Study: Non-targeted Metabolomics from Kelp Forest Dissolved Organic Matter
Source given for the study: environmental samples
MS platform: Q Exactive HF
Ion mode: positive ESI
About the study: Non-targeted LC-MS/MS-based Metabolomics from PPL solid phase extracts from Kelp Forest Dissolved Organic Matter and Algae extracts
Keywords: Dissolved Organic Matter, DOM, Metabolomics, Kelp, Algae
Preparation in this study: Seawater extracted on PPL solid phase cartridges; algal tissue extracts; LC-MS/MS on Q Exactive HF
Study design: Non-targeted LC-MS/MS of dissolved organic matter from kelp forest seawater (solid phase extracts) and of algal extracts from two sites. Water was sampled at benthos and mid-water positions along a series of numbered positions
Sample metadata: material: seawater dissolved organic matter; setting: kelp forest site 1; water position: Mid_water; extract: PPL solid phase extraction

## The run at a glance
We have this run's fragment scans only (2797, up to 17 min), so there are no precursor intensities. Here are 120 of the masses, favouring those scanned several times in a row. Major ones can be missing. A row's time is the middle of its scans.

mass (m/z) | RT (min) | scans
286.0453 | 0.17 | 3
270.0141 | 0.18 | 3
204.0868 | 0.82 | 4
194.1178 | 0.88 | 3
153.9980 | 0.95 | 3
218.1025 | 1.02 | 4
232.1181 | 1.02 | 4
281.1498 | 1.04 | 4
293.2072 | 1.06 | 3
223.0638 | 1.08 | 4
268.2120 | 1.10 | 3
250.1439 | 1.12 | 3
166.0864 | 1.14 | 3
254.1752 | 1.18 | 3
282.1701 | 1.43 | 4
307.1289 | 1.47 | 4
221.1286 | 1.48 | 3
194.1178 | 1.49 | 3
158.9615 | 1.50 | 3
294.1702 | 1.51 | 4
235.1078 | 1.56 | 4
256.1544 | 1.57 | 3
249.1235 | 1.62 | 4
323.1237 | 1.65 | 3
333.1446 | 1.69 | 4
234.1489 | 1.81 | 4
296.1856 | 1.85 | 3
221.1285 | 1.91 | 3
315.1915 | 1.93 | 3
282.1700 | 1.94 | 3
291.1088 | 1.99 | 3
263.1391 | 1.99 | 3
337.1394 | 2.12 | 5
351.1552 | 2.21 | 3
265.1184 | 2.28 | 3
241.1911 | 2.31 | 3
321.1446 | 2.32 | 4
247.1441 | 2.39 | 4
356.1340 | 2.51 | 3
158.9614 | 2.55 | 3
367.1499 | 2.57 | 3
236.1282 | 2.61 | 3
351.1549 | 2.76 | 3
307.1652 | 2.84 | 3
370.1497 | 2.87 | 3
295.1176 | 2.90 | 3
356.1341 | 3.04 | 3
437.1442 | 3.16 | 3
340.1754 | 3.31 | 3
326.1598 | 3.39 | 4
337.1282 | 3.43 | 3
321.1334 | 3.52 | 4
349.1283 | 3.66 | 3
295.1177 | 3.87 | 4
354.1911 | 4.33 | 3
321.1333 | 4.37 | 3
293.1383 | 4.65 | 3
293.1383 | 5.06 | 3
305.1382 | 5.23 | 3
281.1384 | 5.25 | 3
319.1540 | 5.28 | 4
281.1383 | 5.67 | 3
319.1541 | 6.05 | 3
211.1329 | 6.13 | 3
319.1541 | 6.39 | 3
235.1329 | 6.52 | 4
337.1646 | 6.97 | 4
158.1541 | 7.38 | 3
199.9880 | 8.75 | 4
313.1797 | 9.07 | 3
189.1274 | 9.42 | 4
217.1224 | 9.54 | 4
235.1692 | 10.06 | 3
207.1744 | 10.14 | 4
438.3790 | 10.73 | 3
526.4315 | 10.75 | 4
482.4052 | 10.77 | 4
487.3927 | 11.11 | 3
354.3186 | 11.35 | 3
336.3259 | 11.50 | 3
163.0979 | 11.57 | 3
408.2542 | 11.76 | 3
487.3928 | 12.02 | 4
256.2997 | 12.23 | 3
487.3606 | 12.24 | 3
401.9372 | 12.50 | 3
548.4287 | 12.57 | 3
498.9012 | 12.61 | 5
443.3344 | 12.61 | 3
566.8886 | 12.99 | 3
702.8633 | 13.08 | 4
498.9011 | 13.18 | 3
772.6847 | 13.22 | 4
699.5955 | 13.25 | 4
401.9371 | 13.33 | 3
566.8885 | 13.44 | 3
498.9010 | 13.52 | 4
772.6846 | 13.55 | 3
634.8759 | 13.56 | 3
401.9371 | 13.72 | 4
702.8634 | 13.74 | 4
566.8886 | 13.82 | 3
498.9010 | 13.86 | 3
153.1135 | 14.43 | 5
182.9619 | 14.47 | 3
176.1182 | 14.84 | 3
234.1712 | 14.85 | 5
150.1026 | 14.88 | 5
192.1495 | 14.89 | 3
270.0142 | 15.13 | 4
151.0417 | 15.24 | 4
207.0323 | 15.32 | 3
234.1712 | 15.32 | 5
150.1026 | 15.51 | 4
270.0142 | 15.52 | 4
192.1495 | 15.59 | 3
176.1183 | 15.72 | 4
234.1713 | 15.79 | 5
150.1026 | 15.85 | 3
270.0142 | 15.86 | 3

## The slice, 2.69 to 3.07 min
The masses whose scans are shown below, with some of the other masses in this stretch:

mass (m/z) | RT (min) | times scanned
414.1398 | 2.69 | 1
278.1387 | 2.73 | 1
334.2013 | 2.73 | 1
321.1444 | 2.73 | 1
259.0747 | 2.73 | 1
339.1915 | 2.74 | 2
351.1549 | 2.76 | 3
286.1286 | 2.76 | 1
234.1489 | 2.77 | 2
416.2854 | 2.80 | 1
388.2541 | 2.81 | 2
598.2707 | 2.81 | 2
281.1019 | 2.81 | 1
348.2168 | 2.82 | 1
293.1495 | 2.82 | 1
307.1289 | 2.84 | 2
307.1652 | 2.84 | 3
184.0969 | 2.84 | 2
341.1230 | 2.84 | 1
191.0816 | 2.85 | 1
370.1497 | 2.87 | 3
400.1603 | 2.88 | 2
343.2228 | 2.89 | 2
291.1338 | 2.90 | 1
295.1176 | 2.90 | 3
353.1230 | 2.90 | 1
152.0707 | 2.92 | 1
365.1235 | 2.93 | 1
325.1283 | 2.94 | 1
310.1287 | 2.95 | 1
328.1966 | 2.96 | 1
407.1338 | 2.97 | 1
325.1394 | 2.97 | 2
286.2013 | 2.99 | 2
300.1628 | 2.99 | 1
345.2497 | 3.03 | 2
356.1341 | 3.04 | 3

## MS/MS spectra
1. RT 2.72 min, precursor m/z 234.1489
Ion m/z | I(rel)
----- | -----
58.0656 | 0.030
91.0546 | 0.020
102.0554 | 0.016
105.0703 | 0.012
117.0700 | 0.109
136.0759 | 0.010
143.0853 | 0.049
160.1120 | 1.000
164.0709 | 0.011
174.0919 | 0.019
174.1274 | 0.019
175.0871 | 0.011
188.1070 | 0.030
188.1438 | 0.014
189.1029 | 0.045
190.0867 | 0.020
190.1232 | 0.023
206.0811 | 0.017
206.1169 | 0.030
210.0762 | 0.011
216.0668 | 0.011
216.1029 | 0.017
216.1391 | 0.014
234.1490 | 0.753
Ion formula C14H20NO2+; adduct and structure open. Estimated probability 1.00.
Peak assignments:
- m/z 234.1490 C14H20NO2+ precursor
- m/z 160.1120 C11H14N+ (loss of C3H6O2)
- m/z 143.0853 C11H11+ (loss of C3H9NO2)
- m/z 117.0700 C9H9+

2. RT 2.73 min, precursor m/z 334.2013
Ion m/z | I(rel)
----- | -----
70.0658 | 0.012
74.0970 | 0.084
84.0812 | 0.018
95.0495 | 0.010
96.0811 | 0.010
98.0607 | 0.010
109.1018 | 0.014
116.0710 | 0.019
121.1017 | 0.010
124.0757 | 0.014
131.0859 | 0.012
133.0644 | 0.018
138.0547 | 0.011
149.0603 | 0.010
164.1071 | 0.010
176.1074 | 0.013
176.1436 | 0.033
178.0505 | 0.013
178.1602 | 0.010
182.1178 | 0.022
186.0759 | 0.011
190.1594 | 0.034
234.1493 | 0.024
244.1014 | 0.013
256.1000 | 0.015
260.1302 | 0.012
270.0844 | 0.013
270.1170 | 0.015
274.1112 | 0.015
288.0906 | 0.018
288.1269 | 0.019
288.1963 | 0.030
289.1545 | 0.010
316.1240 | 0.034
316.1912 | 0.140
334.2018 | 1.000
Likely formula C19H27NO4 ([M+H]+, ion C19H28NO4+). Estimated probability 0.84.
Peak assignments:
- m/z 334.2018 C19H28NO4+ precursor
- m/z 316.1912 C19H26NO3+ (loss of H2O)
- m/z 288.1963 C18H26NO2+ (loss of CH2O2)
- m/z 234.1493 C14H20NO2+
- m/z 190.1594 C13H20N+
- m/z 186.0759 C8H12NO4+
- m/z 182.1178 C10H16NO2+
- m/z 178.1602 C12H20N+
- m/z 178.0505 C9H8NO3+
- m/z 176.1436 C12H18N+
- m/z 176.1074 C11H14NO+
- m/z 164.1071 C10H14NO+
- m/z 149.0603 C9H9O2+
- m/z 138.0547 C7H8NO2+
- m/z 133.0644 C9H9O+
- m/z 131.0859 C10H11+
- m/z 124.0757 C7H10NO+
- m/z 121.1017 C9H13+
- m/z 116.0710 C5H10NO2+
- m/z 109.1018 C8H13+
- m/z 98.0607 C5H8NO+
- m/z 96.0811 C6H10N+
- m/z 95.0495 C6H7O+
- m/z 84.0812 C5H10N+
- m/z 74.0970 C4H12N+
- m/z 70.0658 C4H8N+

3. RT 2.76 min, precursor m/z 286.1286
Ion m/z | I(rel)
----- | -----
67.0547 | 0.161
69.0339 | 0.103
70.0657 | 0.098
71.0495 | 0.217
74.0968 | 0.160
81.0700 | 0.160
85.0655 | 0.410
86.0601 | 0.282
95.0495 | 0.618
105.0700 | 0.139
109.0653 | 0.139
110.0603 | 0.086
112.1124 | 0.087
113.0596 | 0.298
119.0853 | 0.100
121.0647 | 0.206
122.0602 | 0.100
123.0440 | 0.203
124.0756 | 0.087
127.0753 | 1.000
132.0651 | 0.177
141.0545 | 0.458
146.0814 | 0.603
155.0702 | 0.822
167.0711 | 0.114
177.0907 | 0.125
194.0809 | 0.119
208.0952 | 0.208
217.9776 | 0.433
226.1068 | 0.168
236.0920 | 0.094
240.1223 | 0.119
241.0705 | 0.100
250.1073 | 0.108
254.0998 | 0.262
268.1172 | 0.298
Likely formula C13H19NO6 ([M+H]+, ion C13H20NO6+). Estimated probability 0.94.
Peak assignments:
- m/z 250.1073 C13H16NO4+ (loss of 2 H2O)
- m/z 241.0705 C11H13O6+ (loss of C2H7N)
- m/z 236.0920 C12H14NO4+
- m/z 194.0809 C10H12NO3+ (loss of C3H8O3)
- m/z 177.0907 C11H13O2+
- m/z 167.0711 C9H11O3+
- m/z 155.0702 C8H11O3+
- m/z 146.0814 C6H12NO3+
- m/z 141.0545 C7H9O3+
- m/z 132.0651 C5H10NO3+
- m/z 127.0753 C7H11O2+
- m/z 124.0756 C7H10NO+
- m/z 123.0440 C7H7O2+
- m/z 122.0602 C7H8NO+
- m/z 121.0647 C8H9O+
- m/z 119.0853 C9H11+
- m/z 113.0596 C6H9O2+
- m/z 112.1124 C7H14N+
- m/z 110.0603 C6H8NO+
- m/z 109.0653 C7H9O+
- m/z 105.0700 C8H9+
- m/z 95.0495 C6H7O+
- m/z 86.0601 C4H8NO+
- m/z 85.0655 C5H9O+
- m/z 81.0700 C6H9+
- m/z 74.0968 C4H12N+
- m/z 71.0495 C4H7O+
- m/z 70.0657 C4H8N+
- m/z 69.0339 C4H5O+
- m/z 67.0547 C5H7+

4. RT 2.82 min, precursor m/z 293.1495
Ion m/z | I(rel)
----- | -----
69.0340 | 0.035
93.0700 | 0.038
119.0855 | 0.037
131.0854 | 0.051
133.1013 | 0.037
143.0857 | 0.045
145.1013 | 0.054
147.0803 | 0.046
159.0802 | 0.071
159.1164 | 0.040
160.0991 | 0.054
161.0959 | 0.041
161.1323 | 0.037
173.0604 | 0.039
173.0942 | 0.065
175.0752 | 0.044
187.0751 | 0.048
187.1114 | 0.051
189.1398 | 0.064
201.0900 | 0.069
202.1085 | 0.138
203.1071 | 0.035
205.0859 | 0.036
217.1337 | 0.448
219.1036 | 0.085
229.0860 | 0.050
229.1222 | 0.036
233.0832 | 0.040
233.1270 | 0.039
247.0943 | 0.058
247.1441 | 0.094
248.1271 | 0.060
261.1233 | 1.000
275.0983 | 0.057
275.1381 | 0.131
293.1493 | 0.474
Ion formula C15H21N2O4+; adduct and structure open. Estimated probability 0.97.
Peak assignments:
- m/z 293.1493 C15H21N2O4+ precursor
- m/z 261.1233 C14H17N2O3+ (loss of CH4O)
- m/z 247.1441 C14H19N2O2+ (loss of CH2O2)
- m/z 229.0860 C14H13O3+
- m/z 217.1337 C13H17N2O+ (loss of C2H4O3)
- m/z 202.1085 C9H16NO4+ (loss of C6H5N)
- m/z 189.1398 C12H17N2+
- m/z 187.1114 C13H15O+
- m/z 187.0751 C12H11O2+
- m/z 175.0752 C11H11O2+
- m/z 161.0959 C11H13O+
- m/z 159.1164 C12H15+
- m/z 159.0802 C11H11O+
- m/z 147.0803 C10H11O+
- m/z 145.1013 C11H13+
- m/z 143.0857 C11H11+
- m/z 131.0854 C10H11+

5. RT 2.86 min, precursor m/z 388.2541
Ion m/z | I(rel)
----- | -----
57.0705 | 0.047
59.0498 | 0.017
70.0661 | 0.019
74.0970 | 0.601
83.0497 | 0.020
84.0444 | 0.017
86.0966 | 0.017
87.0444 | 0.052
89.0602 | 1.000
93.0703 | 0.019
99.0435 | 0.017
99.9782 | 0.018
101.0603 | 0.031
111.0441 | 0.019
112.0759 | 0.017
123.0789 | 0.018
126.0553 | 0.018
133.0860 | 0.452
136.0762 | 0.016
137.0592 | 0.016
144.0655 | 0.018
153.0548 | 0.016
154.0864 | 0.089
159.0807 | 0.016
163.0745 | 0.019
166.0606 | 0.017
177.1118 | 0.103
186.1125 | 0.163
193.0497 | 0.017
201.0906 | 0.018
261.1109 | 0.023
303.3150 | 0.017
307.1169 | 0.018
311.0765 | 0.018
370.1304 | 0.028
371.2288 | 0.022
Ion formula C16H38NO9+; adduct and structure open. Estimated probability 0.91. Likely class: Organooxygen compounds.
Peak assignments:
- m/z 186.1125 C9H16NO3+
- m/z 177.1118 C8H17O4+
- m/z 154.0864 C8H12NO2+
- m/z 133.0860 C6H13O3+
- m/z 89.0602 C4H9O2+
- m/z 87.0444 C4H7O2+
- m/z 57.0705 C4H9+

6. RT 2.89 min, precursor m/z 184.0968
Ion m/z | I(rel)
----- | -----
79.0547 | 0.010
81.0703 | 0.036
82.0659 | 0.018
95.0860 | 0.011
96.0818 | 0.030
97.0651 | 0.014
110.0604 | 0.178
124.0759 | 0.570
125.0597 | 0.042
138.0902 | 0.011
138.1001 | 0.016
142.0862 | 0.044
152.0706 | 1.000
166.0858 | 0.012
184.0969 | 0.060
Ion formula C9H14NO3+; adduct and structure open. Estimated probability 1.00.
Peak assignments:
- m/z 184.0969 C9H14NO3+ precursor
- m/z 152.0706 C8H10NO2+ (loss of CH4O)
- m/z 142.0862 C7H12NO2+ (loss of C2H2O)
- m/z 125.0597 C7H9O2+ (loss of C2H5NO)
- m/z 124.0759 C7H10NO+ (loss of C2H4O2)
- m/z 110.0604 C6H8NO+ (loss of C3H6O2)

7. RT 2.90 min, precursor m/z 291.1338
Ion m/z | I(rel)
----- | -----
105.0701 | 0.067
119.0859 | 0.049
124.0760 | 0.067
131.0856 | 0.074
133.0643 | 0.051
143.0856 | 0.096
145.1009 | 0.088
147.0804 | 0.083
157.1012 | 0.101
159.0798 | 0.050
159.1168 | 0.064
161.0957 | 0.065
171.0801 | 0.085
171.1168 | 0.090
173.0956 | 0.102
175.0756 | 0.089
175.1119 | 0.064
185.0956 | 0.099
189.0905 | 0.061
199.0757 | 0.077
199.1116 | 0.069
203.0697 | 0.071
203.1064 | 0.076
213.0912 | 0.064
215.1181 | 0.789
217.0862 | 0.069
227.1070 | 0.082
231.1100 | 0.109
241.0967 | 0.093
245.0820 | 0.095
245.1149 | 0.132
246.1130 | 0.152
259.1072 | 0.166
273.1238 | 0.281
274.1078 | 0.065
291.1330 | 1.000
Ion formula C15H19N2O4+; adduct and structure open. Estimated probability 0.99.
Peak assignments:
- m/z 291.1330 C15H19N2O4+ precursor
- m/z 274.1078 C15H16NO4+ (loss of NH3)
- m/z 273.1238 C15H17N2O3+ (loss of H2O)
- m/z 246.1130 C14H16NO3+ (loss of CH3NO)
- m/z 245.0820 C14H13O4+ (loss of CH6N2)
- m/z 217.0862 C13H13O3+ (loss of C2H6N2O)
- m/z 215.1181 C13H15N2O+ (loss of C2H4O3)
- m/z 213.0912 C14H13O2+ (loss of CH6N2O2)
- m/z 203.1064 C13H15O2+ (loss of C2H4N2O2)
- m/z 199.1116 C14H15O+ (loss of CH4N2O3)
- m/z 199.0757 C13H11O2+ (loss of C2H8N2O2)
- m/z 175.1119 C12H15O+
- m/z 175.0756 C11H11O2+
- m/z 171.1168 C13H15+
- m/z 171.0801 C12H11O+
- m/z 161.0957 C11H13O+
- m/z 159.1168 C12H15+
- m/z 157.1012 C12H13+
- m/z 147.0804 C10H11O+
- m/z 145.1009 C11H13+
- m/z 143.0856 C11H11+
- m/z 133.0643 C9H9O+
- m/z 131.0856 C10H11+
- m/z 124.0760 C7H10NO+
- m/z 119.0859 C9H11+
- m/z 105.0701 C8H9+

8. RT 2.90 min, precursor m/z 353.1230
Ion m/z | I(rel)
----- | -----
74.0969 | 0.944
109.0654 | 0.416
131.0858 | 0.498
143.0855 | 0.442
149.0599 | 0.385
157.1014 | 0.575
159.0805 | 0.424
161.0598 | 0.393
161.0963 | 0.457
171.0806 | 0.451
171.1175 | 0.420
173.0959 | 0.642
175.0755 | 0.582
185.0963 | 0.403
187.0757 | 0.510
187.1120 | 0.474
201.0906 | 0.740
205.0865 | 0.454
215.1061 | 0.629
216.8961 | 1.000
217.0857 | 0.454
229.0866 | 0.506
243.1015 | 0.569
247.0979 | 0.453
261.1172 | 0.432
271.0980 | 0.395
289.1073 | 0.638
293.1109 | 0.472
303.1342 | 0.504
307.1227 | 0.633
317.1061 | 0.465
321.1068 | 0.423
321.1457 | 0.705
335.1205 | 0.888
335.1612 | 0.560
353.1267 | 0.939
Best ion formula, uncertain: C17H21O8+. Another ion of the same compound would help confirm this. Estimated probability 0.77.
Peak assignments:
- m/z 353.1267 C17H21O8+ precursor
- m/z 289.1073 C16H17O5+ (loss of CH2O2 + H2O)
- m/z 271.0980 C16H15O4+
- m/z 247.0979 C14H15O4+
- m/z 243.1015 C15H15O3+
- m/z 229.0866 C14H13O3+
- m/z 217.0857 C13H13O3+
- m/z 205.0865 C12H13O3+
- m/z 187.1120 C13H15O+
- m/z 187.0757 C12H11O2+
- m/z 185.0963 C13H13O+
- m/z 175.0755 C11H11O2+
- m/z 173.0959 C12H13O+
- m/z 171.1175 C13H15+
- m/z 171.0806 C12H11O+
- m/z 161.0963 C11H13O+
- m/z 161.0598 C10H9O2+
- m/z 159.0805 C11H11O+
- m/z 157.1014 C12H13+
- m/z 149.0599 C9H9O2+
- m/z 143.0855 C11H11+
- m/z 131.0858 C10H11+
- m/z 109.0654 C7H9O+

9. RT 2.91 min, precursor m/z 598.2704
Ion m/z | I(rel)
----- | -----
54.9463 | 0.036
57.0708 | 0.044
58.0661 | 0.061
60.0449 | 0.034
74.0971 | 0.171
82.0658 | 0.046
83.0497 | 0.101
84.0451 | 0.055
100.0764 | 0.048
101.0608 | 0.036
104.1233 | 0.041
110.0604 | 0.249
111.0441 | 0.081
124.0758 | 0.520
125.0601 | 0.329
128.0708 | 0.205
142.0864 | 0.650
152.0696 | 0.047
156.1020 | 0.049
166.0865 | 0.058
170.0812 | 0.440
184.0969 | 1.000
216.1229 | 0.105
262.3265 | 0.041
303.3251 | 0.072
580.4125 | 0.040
Best ion formula, uncertain: C25H44NO15+. Estimated probability 0.54.
Peak assignments:
- m/z 216.1229 C10H18NO4+
- m/z 184.0969 C9H14NO3+
- m/z 170.0812 C8H12NO3+
- m/z 166.0865 C9H12NO2+
- m/z 156.1020 C8H14NO2+
- m/z 142.0864 C7H12NO2+
- m/z 128.0708 C6H10NO2+
- m/z 125.0601 C7H9O2+
- m/z 124.0758 C7H10NO+
- m/z 111.0441 C6H7O2+
- m/z 110.0604 C6H8NO+
- m/z 100.0764 C5H10NO+
- m/z 84.0451 C4H6NO+
- m/z 83.0497 C5H7O+
- m/z 82.0658 C5H8N+
- m/z 74.0971 C4H12N+
- m/z 58.0661 C3H8N+
- m/z 57.0708 C4H9+

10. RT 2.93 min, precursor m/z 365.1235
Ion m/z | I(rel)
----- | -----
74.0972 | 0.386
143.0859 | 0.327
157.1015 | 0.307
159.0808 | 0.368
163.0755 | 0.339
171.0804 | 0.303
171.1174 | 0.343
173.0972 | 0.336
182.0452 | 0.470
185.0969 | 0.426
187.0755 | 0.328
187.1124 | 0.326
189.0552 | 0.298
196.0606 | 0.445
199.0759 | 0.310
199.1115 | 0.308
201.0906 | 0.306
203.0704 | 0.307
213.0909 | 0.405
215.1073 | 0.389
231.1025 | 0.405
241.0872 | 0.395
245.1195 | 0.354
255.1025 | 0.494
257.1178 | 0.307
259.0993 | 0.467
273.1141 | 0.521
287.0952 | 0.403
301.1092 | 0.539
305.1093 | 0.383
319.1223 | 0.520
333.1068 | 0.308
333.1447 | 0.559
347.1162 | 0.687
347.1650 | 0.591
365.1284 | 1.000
Likely formula C18H20O8 ([M+H]+, ion C18H21O8+). Estimated probability 0.83.
Peak assignments:
- m/z 365.1284 C18H21O8+ precursor
- m/z 257.1178 C16H17O3+
- m/z 255.1025 C16H15O3+
- m/z 241.0872 C15H13O3+
- m/z 231.1025 C14H15O3+
- m/z 215.1073 C14H15O2+
- m/z 213.0909 C14H13O2+
- m/z 203.0704 C12H11O3+
- m/z 199.1115 C14H15O+
- m/z 199.0759 C13H11O2+
- m/z 189.0552 C11H9O3+
- m/z 187.1124 C13H15O+
- m/z 187.0755 C12H11O2+
- m/z 185.0969 C13H13O+
- m/z 173.0972 C12H13O+
- m/z 171.1174 C13H15+
- m/z 171.0804 C12H11O+
- m/z 163.0755 C10H11O2+
- m/z 159.0808 C11H11O+
- m/z 157.1015 C12H13+
- m/z 143.0859 C11H11+

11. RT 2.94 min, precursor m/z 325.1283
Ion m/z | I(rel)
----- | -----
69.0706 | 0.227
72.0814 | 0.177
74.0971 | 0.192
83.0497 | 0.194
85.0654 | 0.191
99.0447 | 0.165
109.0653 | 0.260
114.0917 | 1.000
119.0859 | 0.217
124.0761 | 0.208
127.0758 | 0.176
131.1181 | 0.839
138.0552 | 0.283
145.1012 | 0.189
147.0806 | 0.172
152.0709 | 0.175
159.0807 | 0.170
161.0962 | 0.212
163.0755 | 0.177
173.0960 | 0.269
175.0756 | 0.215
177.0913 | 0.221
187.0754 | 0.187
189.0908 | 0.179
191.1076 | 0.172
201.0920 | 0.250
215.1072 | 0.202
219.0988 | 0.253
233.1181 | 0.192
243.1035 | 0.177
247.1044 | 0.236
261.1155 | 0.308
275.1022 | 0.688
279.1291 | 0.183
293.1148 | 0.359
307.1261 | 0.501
Likely formula C16H20O7 ([M+H]+, ion C16H21O7+).

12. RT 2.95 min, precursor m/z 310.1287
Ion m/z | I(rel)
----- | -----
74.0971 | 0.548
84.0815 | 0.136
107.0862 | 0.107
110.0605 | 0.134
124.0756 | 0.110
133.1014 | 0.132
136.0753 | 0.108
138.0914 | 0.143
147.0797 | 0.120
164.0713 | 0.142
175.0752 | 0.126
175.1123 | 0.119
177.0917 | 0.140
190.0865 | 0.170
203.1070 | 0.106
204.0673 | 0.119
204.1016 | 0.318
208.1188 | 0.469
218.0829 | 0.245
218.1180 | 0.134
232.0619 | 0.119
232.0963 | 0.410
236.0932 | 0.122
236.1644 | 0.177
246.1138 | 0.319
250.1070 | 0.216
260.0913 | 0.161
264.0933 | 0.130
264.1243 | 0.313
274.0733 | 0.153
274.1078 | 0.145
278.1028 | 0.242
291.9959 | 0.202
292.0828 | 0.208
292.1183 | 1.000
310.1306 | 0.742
Likely formula C15H19NO6 ([M+H]+, ion C15H20NO6+). Estimated probability 0.84.
Peak assignments:
- m/z 310.1306 C15H20NO6+ precursor
- m/z 292.1183 C15H18NO5+ (loss of H2O)
- m/z 278.1028 C14H16NO5+ (loss of CH4O)
- m/z 274.1078 C15H16NO4+ (loss of 2 H2O)
- m/z 264.1243 C14H18NO4+ (loss of CH2O2)
- m/z 246.1138 C14H16NO3+ (loss of CH2O2 + H2O)
- m/z 236.0932 C12H14NO4+ (loss of C3H6O2)
- m/z 232.0619 C12H10NO4+
- m/z 218.1180 C13H16NO2+ (loss of C2H4O4)
- m/z 204.1016 C12H14NO2+
- m/z 203.1070 C13H15O2+
- m/z 190.0865 C11H12NO2+
- m/z 177.0917 C11H13O2+
- m/z 175.1123 C12H15O+
- m/z 175.0752 C11H11O2+
- m/z 164.0713 C9H10NO2+
- m/z 138.0914 C8H12NO+
- m/z 136.0753 C8H10NO+
- m/z 133.1014 C10H13+
- m/z 124.0756 C7H10NO+
- m/z 110.0605 C6H8NO+
- m/z 107.0862 C8H11+
- m/z 84.0815 C5H10N+
- m/z 74.0971 C4H12N+

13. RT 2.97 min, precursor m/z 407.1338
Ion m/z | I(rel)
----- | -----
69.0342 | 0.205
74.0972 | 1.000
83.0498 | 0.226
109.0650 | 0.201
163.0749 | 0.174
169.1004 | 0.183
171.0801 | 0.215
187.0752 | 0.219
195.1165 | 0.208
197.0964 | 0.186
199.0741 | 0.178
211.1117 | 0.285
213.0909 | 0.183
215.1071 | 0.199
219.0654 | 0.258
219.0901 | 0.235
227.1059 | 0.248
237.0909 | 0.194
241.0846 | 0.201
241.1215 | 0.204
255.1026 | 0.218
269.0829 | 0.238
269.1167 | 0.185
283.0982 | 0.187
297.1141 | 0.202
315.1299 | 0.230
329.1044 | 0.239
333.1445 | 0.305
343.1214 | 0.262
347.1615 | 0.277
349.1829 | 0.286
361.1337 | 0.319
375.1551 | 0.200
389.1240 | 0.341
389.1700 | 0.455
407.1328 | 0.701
Likely formula C20H22O9 ([M+H]+, ion C20H23O9+).

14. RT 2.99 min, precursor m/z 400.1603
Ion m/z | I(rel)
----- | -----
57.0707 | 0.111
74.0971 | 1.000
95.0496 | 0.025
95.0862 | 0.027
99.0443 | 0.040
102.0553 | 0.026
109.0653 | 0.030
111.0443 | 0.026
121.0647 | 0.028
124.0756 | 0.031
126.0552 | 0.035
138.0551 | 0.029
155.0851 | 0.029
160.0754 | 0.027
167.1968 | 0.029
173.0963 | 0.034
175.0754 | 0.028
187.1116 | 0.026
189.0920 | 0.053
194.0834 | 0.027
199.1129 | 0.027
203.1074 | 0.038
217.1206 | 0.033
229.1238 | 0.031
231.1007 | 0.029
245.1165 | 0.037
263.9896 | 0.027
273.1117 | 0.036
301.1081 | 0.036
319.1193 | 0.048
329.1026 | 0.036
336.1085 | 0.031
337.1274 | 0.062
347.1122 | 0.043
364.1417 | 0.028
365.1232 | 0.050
Best ion formula, uncertain: C18H26NO9+. Estimated probability 0.73.
Peak assignments:
- m/z 365.1232 C18H21O8+ (loss of H2O + NH3)
- m/z 319.1193 C17H19O6+
- m/z 189.0920 C12H13O2+
- m/z 99.0443 C5H7O2+
- m/z 74.0971 C4H12N+
- m/z 57.0707 C4H9+

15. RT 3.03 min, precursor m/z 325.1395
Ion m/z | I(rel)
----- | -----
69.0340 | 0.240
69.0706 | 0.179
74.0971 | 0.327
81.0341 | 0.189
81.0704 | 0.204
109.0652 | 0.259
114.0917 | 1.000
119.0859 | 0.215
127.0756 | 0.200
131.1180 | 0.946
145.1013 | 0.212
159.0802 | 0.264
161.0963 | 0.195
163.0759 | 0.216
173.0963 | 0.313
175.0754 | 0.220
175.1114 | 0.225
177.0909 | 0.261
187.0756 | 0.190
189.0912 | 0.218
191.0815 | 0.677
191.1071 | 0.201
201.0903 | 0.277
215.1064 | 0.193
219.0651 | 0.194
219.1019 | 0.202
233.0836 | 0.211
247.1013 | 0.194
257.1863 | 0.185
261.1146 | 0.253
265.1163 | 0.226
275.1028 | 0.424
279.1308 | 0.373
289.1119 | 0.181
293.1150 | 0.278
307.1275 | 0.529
Best ion formula, uncertain: C15H21N2O6+. Estimated probability 0.64.
Peak assignments:
- m/z 293.1150 C14H17N2O5+ (loss of CH4O)
- m/z 275.1028 C14H15N2O4+
- m/z 219.1019 C13H15O3+
- m/z 219.0651 C12H11O4+
- m/z 215.1064 C14H15O2+
- m/z 191.1071 C12H15O2+
- m/z 191.0815 C10H11N2O2+
- m/z 189.0912 C12H13O2+
- m/z 187.0756 C12H11O2+
- m/z 177.0909 C11H13O2+
- m/z 175.1114 C12H15O+
- m/z 175.0754 C11H11O2+
- m/z 173.0963 C12H13O+
- m/z 163.0759 C10H11O2+
- m/z 161.0963 C11H13O+
- m/z 159.0802 C11H11O+
- m/z 145.1013 C11H13+
- m/z 131.1180 C6H15N2O+
- m/z 127.0756 C7H11O2+
- m/z 119.0859 C9H11+
- m/z 114.0917 C6H12NO+
- m/z 109.0652 C7H9O+
- m/z 81.0704 C6H9+
- m/z 81.0341 C5H5O+
- m/z 74.0971 C4H12N+
- m/z 69.0706 C5H9+
- m/z 69.0340 C4H5O+

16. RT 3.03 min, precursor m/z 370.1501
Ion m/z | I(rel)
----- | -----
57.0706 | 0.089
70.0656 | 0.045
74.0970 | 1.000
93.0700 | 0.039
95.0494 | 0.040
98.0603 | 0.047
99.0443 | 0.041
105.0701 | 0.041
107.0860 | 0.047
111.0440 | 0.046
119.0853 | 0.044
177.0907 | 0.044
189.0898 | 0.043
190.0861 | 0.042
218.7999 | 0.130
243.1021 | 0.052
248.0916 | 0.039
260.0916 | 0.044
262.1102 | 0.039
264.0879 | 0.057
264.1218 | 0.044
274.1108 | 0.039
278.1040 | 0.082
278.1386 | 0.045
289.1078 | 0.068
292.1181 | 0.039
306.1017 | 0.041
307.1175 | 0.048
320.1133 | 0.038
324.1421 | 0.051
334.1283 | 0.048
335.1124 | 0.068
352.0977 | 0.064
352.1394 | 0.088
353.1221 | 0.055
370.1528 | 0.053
Best ion formula, uncertain: C17H24NO8+. Estimated probability 0.79.
Peak assignments:
- m/z 370.1528 C17H24NO8+ precursor
- m/z 352.1394 C17H22NO7+ (loss of H2O)
- m/z 289.1078 C16H17O5+
- m/z 278.1386 C15H20NO4+ (loss of C2H4O4)
- m/z 278.1040 C14H16NO5+ (loss of C3H8O3)
- m/z 264.0879 C13H14NO5+
- m/z 260.0916 C14H14NO4+
- m/z 243.1021 C15H15O3+
- m/z 190.0861 C11H12NO2+
- m/z 177.0907 C11H13O2+
- m/z 119.0853 C9H11+
- m/z 111.0440 C6H7O2+
- m/z 107.0860 C8H11+
- m/z 105.0701 C8H9+
- m/z 99.0443 C5H7O2+
- m/z 98.0603 C5H8NO+
- m/z 95.0494 C6H7O+
- m/z 74.0970 C4H12N+
- m/z 70.0656 C4H8N+
- m/z 57.0706 C4H9+

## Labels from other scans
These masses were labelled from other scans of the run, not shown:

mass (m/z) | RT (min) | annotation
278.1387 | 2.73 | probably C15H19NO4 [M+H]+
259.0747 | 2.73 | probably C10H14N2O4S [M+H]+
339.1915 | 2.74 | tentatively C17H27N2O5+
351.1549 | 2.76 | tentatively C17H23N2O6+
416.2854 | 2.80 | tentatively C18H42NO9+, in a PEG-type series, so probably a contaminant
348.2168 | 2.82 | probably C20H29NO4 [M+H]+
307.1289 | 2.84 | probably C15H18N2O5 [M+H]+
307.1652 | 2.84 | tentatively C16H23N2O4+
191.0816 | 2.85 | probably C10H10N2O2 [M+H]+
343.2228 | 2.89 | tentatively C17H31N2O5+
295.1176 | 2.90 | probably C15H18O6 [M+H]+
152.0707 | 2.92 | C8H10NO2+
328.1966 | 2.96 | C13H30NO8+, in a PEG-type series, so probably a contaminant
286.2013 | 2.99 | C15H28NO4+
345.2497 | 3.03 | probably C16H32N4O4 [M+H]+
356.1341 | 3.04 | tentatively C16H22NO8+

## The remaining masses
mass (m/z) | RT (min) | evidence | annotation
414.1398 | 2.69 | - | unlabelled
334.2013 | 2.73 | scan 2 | probably C19H27NO4 [M+H]+
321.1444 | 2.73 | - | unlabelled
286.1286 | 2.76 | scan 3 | probably C13H19NO6 [M+H]+
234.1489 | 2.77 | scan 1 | C14H20NO2+
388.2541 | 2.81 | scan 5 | C16H38NO9+
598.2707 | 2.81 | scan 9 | tentatively C25H44NO15+
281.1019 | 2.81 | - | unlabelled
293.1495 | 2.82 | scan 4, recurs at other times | C15H21N2O4+ (perhaps background, or a peak's tail)
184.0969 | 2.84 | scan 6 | C9H14NO3+
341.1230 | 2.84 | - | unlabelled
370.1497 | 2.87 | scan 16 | tentatively C17H24NO8+
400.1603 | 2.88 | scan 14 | tentatively C18H26NO9+
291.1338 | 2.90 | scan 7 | C15H19N2O4+
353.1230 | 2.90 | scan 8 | tentatively C17H21O8+
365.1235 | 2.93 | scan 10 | probably C18H20O8 [M+H]+
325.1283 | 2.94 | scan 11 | probably C16H20O7 [M+H]+
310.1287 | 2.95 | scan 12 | probably C15H19NO6 [M+H]+
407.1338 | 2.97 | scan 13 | probably C20H22O9 [M+H]+
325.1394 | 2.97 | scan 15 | tentatively C15H21N2O6+
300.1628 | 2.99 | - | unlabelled